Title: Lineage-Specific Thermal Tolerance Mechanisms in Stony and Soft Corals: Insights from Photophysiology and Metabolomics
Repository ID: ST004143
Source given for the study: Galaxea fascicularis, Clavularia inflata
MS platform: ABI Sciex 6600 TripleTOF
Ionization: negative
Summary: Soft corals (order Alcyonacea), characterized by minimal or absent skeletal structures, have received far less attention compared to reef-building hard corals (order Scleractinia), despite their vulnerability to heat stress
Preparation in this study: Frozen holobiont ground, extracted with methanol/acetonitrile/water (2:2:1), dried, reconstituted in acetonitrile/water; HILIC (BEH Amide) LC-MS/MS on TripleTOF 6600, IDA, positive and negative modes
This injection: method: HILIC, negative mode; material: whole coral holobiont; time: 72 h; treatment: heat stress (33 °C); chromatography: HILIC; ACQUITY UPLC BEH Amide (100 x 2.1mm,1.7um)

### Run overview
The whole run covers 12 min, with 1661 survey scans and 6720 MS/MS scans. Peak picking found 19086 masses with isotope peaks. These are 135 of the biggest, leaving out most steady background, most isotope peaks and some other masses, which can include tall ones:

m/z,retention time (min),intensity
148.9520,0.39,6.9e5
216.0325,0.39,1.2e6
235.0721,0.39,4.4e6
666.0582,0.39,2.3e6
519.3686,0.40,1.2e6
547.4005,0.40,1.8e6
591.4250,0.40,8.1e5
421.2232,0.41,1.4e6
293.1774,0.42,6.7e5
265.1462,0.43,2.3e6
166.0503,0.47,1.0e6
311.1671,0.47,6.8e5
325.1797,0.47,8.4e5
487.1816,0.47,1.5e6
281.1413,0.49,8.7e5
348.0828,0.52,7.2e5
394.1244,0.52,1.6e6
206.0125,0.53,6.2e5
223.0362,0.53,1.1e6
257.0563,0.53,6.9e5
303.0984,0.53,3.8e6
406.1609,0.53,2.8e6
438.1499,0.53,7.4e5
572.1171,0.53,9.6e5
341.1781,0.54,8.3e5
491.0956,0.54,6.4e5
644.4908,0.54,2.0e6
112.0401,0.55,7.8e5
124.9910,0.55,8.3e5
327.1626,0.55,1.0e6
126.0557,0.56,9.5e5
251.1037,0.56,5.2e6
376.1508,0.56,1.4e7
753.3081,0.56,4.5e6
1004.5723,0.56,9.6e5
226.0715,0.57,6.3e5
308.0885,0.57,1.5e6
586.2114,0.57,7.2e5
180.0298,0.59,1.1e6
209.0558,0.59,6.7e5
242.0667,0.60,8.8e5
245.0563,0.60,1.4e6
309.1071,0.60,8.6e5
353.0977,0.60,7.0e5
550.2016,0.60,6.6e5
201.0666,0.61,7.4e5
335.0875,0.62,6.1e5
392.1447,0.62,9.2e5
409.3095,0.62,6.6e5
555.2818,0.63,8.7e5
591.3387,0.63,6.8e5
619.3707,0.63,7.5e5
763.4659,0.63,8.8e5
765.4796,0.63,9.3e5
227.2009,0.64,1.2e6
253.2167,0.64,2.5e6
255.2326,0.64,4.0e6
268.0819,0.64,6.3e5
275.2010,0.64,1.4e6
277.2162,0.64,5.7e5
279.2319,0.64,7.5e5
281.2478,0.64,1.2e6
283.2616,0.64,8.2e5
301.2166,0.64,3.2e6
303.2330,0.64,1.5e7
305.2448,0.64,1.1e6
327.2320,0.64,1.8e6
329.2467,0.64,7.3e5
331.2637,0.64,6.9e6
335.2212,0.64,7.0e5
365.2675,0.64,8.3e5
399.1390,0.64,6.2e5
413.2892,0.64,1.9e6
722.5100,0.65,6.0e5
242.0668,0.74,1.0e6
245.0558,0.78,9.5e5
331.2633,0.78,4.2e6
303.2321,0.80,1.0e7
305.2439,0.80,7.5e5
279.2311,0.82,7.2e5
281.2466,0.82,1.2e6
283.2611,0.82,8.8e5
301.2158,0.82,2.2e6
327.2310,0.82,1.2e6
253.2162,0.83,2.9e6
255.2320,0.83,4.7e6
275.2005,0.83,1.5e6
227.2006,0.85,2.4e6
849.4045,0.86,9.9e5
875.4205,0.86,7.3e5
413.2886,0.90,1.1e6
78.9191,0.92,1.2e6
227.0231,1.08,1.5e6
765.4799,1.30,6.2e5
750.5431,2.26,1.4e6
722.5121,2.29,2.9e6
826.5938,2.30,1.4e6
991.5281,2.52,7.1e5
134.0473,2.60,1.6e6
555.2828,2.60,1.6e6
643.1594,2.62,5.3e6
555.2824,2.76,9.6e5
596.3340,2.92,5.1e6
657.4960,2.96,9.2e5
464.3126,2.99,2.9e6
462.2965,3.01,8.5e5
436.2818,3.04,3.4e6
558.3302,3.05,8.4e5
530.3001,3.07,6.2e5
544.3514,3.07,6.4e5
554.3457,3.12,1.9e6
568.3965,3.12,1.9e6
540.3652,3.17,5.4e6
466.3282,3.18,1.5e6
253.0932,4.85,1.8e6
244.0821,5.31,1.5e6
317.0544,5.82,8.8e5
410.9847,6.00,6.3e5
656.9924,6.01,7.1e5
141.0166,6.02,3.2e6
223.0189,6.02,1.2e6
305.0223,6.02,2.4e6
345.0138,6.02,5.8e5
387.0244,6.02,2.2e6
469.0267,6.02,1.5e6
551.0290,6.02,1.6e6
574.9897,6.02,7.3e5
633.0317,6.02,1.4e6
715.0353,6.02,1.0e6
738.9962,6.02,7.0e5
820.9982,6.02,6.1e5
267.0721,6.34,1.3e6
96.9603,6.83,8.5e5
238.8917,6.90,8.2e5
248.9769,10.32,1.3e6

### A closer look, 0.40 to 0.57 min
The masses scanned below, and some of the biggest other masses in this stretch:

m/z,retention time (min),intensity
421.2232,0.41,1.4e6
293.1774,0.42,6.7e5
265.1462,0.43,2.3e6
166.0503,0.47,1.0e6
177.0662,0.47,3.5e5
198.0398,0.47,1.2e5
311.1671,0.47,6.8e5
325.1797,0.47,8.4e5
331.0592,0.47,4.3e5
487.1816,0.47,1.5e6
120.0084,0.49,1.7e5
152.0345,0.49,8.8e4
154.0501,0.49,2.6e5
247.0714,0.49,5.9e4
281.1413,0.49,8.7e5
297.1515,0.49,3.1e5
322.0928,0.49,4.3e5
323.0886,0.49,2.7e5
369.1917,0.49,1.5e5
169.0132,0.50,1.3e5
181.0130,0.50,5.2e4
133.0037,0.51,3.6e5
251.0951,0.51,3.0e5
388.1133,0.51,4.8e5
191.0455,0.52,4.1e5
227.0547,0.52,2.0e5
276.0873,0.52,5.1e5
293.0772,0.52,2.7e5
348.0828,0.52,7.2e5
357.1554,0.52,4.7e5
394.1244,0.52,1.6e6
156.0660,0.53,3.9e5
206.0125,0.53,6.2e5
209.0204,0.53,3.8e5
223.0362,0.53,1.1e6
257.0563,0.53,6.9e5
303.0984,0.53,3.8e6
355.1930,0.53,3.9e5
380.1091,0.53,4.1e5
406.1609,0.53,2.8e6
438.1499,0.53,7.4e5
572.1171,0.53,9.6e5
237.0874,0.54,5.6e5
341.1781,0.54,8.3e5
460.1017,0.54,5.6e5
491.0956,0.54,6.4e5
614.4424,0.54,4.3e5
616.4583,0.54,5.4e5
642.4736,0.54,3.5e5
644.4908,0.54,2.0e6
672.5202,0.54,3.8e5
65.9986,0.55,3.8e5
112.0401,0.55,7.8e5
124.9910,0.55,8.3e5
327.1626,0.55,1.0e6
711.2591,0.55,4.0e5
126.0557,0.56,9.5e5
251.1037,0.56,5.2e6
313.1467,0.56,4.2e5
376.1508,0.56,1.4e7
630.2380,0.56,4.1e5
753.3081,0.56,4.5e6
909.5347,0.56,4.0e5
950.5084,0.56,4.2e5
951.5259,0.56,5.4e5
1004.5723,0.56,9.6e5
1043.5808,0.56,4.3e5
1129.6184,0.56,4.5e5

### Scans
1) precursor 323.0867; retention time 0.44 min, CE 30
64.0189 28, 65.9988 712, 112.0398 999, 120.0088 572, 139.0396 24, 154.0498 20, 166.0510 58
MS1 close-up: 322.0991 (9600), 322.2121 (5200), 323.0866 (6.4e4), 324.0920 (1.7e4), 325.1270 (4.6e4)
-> Best ion formula, uncertain: C14H15N2O7-. (p = 0.67).
Fragment ions:
- 65.9988 C3NO-
- 112.0398 C5H6NO2-
- 166.0510 C8H8NO3- (C6H7NO4 lost)

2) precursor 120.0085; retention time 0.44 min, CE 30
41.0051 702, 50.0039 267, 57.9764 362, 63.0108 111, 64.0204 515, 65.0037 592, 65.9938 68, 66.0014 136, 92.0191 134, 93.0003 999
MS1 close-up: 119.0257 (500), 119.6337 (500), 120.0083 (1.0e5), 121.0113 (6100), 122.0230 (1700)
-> Appears at about the same time as scan 1, whose fragments include this mass, so it may be a piece formed before the scan. Going by this scan only: C6H2NO2-; most likely C6H3NO2 as [M-H]-. No structure assigned. Much of the strong signal is not assigned to this ion.

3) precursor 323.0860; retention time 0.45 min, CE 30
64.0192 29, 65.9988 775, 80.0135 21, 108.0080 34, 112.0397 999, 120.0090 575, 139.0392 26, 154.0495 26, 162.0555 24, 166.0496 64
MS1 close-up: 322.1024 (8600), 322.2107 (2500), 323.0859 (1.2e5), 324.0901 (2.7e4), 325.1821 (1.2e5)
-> Best ion formula, uncertain: C14H15N2O7-. (p = 0.67).
Fragment ions:
- 65.9988 C3NO-
- 112.0397 C5H6NO2-
- 166.0496 C8H8NO3- (C6H7NO4 lost)

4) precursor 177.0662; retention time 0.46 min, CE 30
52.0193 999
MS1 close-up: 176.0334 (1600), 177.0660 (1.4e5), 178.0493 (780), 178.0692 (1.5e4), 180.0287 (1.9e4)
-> Best ion formula, uncertain: C9H9N2O2-. (p = 0.68).
Fragment ions:
- 52.0193 C3H2N- (C6H7NO2 lost)

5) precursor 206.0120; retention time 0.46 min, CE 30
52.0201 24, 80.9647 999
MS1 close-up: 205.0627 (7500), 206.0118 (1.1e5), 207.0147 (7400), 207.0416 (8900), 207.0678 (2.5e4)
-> C6H8NO5S-; most likely C6H9NO5S as [M-H]-. No structure assigned. (p = 0.98).
Fragment ions:
- 80.9647 HO3S- (C6H7NO2 lost)
Chance of each structure for C6H9NO5S [M-H]-:
- 1-ethyl-2,5-dioxopyrrolidine-3-sulfonic acid, CCN1C(=O)CC(S(=O)(=O)O)C1=O: 15%
- something else: 85%

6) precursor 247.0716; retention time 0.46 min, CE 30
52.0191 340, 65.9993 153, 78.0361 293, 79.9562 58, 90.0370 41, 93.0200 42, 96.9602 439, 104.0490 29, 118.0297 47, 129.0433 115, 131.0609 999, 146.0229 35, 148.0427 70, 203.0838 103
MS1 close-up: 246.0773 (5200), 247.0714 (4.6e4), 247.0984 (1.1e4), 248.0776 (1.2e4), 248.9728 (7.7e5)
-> C12H11N2O4-; most likely C12H12N2O4 as [M-H]-. No structure assigned. (p = 0.74).
Fragment ions:
- 52.0191 C3H2N- (C9H9NO4 lost)
- 65.9993 C3NO- (C9H11NO3 lost)
- 78.0361 C5H4N- (C7H7NO4 lost)
- 93.0200 C2H5O4- (C10H6N2 lost)
- 118.0297 C7H4NO- (C5H7NO3 lost)
- 131.0609 C8H7N2- (C4H4O4 lost)
- 203.0838 C11H11N2O2- (CO2 lost)

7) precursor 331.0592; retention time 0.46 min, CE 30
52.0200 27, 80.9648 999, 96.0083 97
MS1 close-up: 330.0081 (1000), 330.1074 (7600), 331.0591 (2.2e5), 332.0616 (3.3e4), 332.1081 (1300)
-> Best ion formula, uncertain: C12H15N2O7S-. (p = 0.68).
Fragment ions:
- 80.9648 HO3S-
- 96.0083 C4H2NO2-

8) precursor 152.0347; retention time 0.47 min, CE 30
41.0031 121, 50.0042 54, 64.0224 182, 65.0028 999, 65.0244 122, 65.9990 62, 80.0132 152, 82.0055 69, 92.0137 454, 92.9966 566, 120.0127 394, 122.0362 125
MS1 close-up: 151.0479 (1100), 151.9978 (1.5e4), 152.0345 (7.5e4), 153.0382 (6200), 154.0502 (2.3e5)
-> Composition C7H6NO3-; not identified further. (p = 1.00).
Fragment ions:
- 41.0031 C2HO- (C5H5NO2 lost)
- 50.0042 C3N- (C4H6O3 lost)
- 65.0028 C4HO- (C3H5NO2 lost)
- 65.9990 C3NO- (C4H6O2 lost)
- 80.0132 C4H2NO- (C3H4O2 lost)

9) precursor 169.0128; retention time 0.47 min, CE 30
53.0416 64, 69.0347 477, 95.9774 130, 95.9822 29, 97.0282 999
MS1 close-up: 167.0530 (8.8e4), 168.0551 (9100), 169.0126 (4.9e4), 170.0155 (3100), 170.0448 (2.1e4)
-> C7H5O5-; most likely C7H6O5 as [M-H]-. No structure assigned. This scan alone may not settle the call. (p = 0.87).
Fragment ions:
- 53.0416 C4H5- (C3O5 lost)
- 69.0347 C4H5O- (C3O4 lost)
- 97.0282 C5H5O2- (C2O3 lost)

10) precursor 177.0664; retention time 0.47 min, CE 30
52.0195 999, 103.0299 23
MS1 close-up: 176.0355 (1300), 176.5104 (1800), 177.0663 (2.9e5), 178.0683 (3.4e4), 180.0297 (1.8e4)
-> Best ion formula, uncertain: C9H9N2O2-. (p = 0.68).
Fragment ions:
- 52.0195 C3H2N- (C6H7NO2 lost)

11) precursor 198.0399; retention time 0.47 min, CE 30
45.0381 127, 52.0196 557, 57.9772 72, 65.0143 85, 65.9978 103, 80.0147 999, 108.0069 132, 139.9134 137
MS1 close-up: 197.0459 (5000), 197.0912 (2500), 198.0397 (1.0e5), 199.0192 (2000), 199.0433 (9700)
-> Composition C8H8NO5-; not identified further. (p = 0.97).
Fragment ions:
- 52.0196 C3H2N- (C5H6O5 lost)
- 65.9978 C3NO- (C5H8O4 lost)
- 80.0147 C4H2NO- (C4H6O4 lost)

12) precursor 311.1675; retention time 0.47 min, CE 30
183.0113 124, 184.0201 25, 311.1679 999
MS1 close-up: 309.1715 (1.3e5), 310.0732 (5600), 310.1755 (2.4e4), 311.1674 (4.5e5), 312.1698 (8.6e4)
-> C17H27O3S-; most likely C17H28O3S as [M-H]-. No structure assigned. (p = 0.99). Likely class: Benzene and substituted derivatives.
Fragment ions:
- 183.0113 C8H7O3S- (C9H20 lost)
- 311.1679 precursor
Chance of each structure for C17H28O3S [M-H]-:
- 4-undecan-2-ylbenzenesulfonic acid, CCCCCCCCCC(C)c1ccc(S(=O)(=O)O)cc1: 14%
- 4-undecan-3-ylbenzenesulfonic acid, CCCCCCCCC(CC)c1ccc(S(=O)(=O)O)cc1: 5%
- C11-LAS, CCCCCCC(CCCC)c1ccc(S(=O)(=O)O)cc1: 4%
- something else: 77%

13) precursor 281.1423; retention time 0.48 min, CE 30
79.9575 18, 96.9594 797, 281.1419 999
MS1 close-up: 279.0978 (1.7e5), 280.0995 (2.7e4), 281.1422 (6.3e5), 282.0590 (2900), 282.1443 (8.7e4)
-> C12H25O5S-; most likely C12H26O5S as [M-H]-. No structure assigned. (p = 0.99).
Fragment ions:
- 96.9594 HO4S- (C12H24O lost)
- 281.1419 precursor
Chance of each structure for C12H26O5S [M-H]-:
- 12-hydroxydodecyl hydrogen sulfate, O=S(=O)(O)OCCCCCCCCCCCCO: 12%
- 2-hydroxydodecyl hydrogen sulfate, CCCCCCCCCCC(O)COS(=O)(=O)O: 6%
- something else: 82%

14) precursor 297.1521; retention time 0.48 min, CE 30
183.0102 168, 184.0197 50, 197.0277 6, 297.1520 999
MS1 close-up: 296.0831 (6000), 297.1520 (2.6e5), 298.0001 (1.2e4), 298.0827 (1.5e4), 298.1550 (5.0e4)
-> C16H25O3S-; most likely C16H26O3S as [M-H]-. No structure assigned. (p = 1.00).
Fragment ions:
- 183.0102 C8H7O3S- (C8H18 lost)
- 297.1520 precursor
Chance of each structure for C16H26O3S [M-H]-:
- 4-decan-3-ylbenzenesulfonic acid, CCCCCCCC(CC)c1ccc(S(=O)(=O)O)cc1: 19%
- 4-decan-2-ylbenzenesulfonic acid, CCCCCCCCC(C)c1ccc(S(=O)(=O)O)cc1: 7%
- 4-decylbenzenesulfonic acid, CCCCCCCCCCc1ccc(S(=O)(=O)O)cc1: 5%
- 4-decan-5-ylbenzenesulfonic acid, CCCCCC(CCCC)c1ccc(S(=O)(=O)O)cc1: 4%
- C10-LAS, CCCCCCC(CCC)c1ccc(S(=O)(=O)O)cc1: 4%
- something else: 61%

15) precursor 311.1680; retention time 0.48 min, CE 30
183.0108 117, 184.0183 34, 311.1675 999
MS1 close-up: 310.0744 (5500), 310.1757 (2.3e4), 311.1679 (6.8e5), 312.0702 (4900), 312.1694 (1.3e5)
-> C17H27O3S-; most likely C17H28O3S as [M-H]-. No structure assigned. (p = 0.99).
Fragment ions:
- 183.0108 C8H7O3S- (C9H20 lost)
- 311.1675 precursor
Chance of each structure for C17H28O3S [M-H]-:
- 4-undecan-2-ylbenzenesulfonic acid, CCCCCCCCCC(C)c1ccc(S(=O)(=O)O)cc1: 14%
- 4-undecan-3-ylbenzenesulfonic acid, CCCCCCCCC(CC)c1ccc(S(=O)(=O)O)cc1: 5%
- C11-LAS, CCCCCCC(CCCC)c1ccc(S(=O)(=O)O)cc1: 4%
- something else: 77%

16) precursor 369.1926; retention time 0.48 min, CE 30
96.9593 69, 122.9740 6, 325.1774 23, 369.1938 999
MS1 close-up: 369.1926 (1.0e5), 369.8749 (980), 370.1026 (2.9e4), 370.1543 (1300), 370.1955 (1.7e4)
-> Tentatively C12-ae1s (tentative), CCCCCCCCCCCCOCCOS(=O)(=O)O or a related isomer (C14H30O5S, [M+CH3COO]-). This ion alone may not settle the call. (p = 0.56).
Fragment ions:
- 96.9593 HO4S-
- 122.9740 C2H3O4S-
- 369.1938 precursor

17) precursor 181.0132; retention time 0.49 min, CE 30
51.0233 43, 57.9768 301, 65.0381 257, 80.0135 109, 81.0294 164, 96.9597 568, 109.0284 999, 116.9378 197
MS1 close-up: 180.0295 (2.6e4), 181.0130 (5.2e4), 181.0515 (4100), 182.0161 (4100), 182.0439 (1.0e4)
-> C8H5O5-; most likely C8H6O5 as [M-H]-. No structure assigned. Much of the strong signal is not assigned to this ion.

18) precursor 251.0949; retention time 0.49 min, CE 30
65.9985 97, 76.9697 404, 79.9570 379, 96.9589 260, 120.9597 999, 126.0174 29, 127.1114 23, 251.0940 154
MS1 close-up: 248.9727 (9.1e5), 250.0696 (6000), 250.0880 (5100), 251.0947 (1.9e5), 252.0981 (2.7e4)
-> C10H19O5S-; most likely C10H20O5S as [M-H]-. No structure assigned. (p = 0.93). Likely class: Organic sulfonic acids and derivatives. This scan alone may not settle the call.
Fragment ions:
- 76.9697 CHO2S- (C9H18O3 lost)
- 96.9589 HO4S- (C10H18O lost)
- 120.9597 C2HO4S- (C8H18O lost)
- 251.0940 precursor
Chance of each structure for C10H20O5S [M-H]-:
- 2-octoxy-2-oxoethanesulfonic acid, CCCCCCCCOC(=O)CS(=O)(=O)O: 42%
- 2-(6-methylheptoxy)-2-oxoethanesulfonic acid, CC(C)CCCCCOC(=O)CS(=O)(=O)O: 5%
- CCCCC(CC)COC(=O)CS(=O)(=O)O (in silico): 5%
- something else: 48%

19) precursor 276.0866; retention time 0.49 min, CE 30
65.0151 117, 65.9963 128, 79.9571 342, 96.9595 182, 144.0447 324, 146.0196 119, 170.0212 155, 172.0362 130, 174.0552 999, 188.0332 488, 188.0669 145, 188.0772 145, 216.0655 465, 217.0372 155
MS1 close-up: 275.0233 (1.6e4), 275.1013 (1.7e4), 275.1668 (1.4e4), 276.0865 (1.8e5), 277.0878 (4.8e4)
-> Best ion formula, uncertain: C14H14NO5-. (p = 0.67).
Fragment ions:
- 144.0447 C9H6NO- (C5H8O4 lost)
- 174.0552 C10H8NO2- (C4H6O3 lost)
- 188.0332 C10H6NO3- (C4H8O2 lost)
- 216.0655 C12H10NO3- (C2H4O2 lost)

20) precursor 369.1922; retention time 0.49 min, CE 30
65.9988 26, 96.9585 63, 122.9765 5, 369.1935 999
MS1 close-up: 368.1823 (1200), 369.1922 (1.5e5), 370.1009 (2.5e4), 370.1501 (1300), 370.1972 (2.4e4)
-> Tentatively C12-ae1s (tentative), CCCCCCCCCCCCOCCOS(=O)(=O)O or a related isomer (C14H30O5S, [M+CH3COO]-). This ion alone may not settle the call. (p = 0.56).
Fragment ions:
- 96.9585 HO4S-
- 122.9765 C2H3O4S-
- 369.1935 precursor

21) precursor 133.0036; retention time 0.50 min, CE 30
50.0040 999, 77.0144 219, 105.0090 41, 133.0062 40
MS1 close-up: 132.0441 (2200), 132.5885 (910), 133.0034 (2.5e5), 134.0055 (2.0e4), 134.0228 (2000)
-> C6HN2O2-; most likely C6H2N2O2 as [M-H]-. No structure assigned. (p = 0.96).
Fragment ions:
- 50.0040 C3N- (C3HNO2 lost)
- 77.0144 C4HN2- (C2O2 lost)
- 133.0062 precursor

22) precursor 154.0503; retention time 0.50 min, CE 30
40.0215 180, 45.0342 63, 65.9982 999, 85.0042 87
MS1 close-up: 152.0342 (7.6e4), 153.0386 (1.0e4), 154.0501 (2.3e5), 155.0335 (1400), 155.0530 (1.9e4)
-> C7H8NO3-; most likely C7H9NO3 as [M-H]-. No structure assigned. (p = 0.84).
Fragment ions:
- 45.0342 C2H5O- (C5H3NO2 lost)
- 65.9982 C3NO- (C4H8O2 lost)

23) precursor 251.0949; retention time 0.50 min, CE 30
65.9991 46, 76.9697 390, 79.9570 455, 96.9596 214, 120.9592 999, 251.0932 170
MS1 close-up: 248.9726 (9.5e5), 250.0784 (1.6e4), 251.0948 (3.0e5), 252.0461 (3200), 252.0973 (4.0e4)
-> C10H19O5S-; most likely C10H20O5S as [M-H]-. No structure assigned. This scan alone may not settle the call. (p = 0.93).
Fragment ions:
- 76.9697 CHO2S- (C9H18O3 lost)
- 96.9596 HO4S- (C10H18O lost)
- 120.9592 C2HO4S- (C8H18O lost)
- 251.0932 precursor
Chance of each structure for C10H20O5S [M-H]-:
- 2-octoxy-2-oxoethanesulfonic acid, CCCCCCCCOC(=O)CS(=O)(=O)O: 42%
- 2-(6-methylheptoxy)-2-oxoethanesulfonic acid, CC(C)CCCCCOC(=O)CS(=O)(=O)O: 5%
- CCCCC(CC)COC(=O)CS(=O)(=O)O (in silico): 5%
- something else: 48%

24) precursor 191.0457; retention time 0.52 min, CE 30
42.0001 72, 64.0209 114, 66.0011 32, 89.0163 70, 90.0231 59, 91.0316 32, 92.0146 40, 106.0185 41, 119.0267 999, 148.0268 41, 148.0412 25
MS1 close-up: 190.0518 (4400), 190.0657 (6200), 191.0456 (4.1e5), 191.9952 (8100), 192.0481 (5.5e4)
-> C9H7N2O3-; most likely C9H8N2O3 as [M-H]-. No structure assigned. (p = 0.99).
Fragment ions:
- 42.0001 CNO- (C8H7NO2 lost)
- 64.0209 C4H2N- (C5H5NO3 lost)

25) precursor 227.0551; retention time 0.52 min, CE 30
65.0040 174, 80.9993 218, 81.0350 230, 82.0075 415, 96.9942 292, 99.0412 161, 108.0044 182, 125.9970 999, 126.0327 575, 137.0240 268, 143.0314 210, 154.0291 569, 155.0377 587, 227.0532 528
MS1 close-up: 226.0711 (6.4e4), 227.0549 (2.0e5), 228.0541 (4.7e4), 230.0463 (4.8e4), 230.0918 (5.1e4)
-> C10H11O6-; most likely C10H12O6 as [M-H]-. No structure assigned. (p = 0.96).
Fragment ions:
- 65.0040 C4HO- (C6H10O5 lost)
- 80.9993 C4HO2- (C6H10O4 lost)
- 81.0350 C5H5O- (C5H6O5 lost)
- 96.9942 C4HO3- (C6H10O3 lost)
- 137.0240 C7H5O3- (C3H6O3 lost)
Chance of each structure for C10H12O6 [M-H]-:
- CCOC(=O)C=C1OC(=O)C(O)=C1OCC: 10%
- CCOC(=O)c1cc(O)c(C(=O)OCC)o1 (in silico): 9%
- something else: 81%

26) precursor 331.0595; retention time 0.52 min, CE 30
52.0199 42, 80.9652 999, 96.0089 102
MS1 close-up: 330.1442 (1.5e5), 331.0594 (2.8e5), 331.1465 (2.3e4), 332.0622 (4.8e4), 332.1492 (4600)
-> Best ion formula, uncertain: C12H15N2O7S-. (p = 0.68).
Fragment ions:
- 52.0199 C3H2N-
- 80.9652 HO3S-
- 96.0089 C4H2NO2-

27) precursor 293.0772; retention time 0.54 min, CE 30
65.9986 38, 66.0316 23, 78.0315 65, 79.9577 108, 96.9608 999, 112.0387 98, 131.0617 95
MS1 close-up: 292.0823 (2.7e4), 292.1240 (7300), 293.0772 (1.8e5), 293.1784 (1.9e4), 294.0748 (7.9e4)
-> Composition C13H13N2O6-; not identified further. This scan alone may not settle the call. Much of the strong signal is not assigned to this ion.

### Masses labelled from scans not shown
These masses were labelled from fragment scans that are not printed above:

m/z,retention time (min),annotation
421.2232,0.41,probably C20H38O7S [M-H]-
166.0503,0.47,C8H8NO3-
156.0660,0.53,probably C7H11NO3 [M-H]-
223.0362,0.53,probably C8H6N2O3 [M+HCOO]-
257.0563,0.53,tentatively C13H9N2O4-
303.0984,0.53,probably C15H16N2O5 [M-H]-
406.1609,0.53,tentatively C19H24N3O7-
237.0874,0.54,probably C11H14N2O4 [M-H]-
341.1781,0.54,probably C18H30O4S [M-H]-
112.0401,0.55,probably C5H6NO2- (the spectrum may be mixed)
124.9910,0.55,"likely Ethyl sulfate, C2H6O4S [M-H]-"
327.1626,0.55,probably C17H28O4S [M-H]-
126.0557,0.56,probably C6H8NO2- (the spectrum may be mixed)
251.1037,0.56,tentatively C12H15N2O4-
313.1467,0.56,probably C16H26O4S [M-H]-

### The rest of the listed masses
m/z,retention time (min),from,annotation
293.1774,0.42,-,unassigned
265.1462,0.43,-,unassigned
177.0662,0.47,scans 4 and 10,tentatively C9H9N2O2-
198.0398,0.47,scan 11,C8H8NO5-
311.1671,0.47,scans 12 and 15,probably C17H28O3S [M-H]-
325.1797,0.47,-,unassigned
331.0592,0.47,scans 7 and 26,tentatively C12H15N2O7S-
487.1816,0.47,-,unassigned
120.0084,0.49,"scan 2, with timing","C6H2NO2-, probably an in-source fragment of the molecule that gives 323.0886 (tentatively C14H15N2O7-)"
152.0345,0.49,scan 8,C7H6NO3-
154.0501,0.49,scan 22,probably C7H9NO3 [M-H]-
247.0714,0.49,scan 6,probably C12H12N2O4 [M-H]-
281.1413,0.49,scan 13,probably C12H26O5S [M-H]-
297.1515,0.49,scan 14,probably C16H26O3S [M-H]-
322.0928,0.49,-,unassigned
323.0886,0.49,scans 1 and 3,tentatively C14H15N2O7-
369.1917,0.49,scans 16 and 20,"tentatively C12-ae1s (tentative) or an isomer, C14H30O5S [M+CH3COO]-, usually a lab contaminant"
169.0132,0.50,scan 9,probably C7H6O5 [M-H]-
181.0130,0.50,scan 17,probably C8H6O5 [M-H]- (the spectrum may be mixed)
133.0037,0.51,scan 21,probably C6H2N2O2 [M-H]-
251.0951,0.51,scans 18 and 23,probably C10H20O5S [M-H]-
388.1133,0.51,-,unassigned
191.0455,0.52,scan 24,probably C9H8N2O3 [M-H]-
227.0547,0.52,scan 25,probably C10H12O6 [M-H]-
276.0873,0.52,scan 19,tentatively C14H14NO5-
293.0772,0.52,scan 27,probably C13H13N2O6- (the spectrum may be mixed)
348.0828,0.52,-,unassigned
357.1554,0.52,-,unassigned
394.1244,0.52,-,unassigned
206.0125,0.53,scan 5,probably C6H9NO5S [M-H]-
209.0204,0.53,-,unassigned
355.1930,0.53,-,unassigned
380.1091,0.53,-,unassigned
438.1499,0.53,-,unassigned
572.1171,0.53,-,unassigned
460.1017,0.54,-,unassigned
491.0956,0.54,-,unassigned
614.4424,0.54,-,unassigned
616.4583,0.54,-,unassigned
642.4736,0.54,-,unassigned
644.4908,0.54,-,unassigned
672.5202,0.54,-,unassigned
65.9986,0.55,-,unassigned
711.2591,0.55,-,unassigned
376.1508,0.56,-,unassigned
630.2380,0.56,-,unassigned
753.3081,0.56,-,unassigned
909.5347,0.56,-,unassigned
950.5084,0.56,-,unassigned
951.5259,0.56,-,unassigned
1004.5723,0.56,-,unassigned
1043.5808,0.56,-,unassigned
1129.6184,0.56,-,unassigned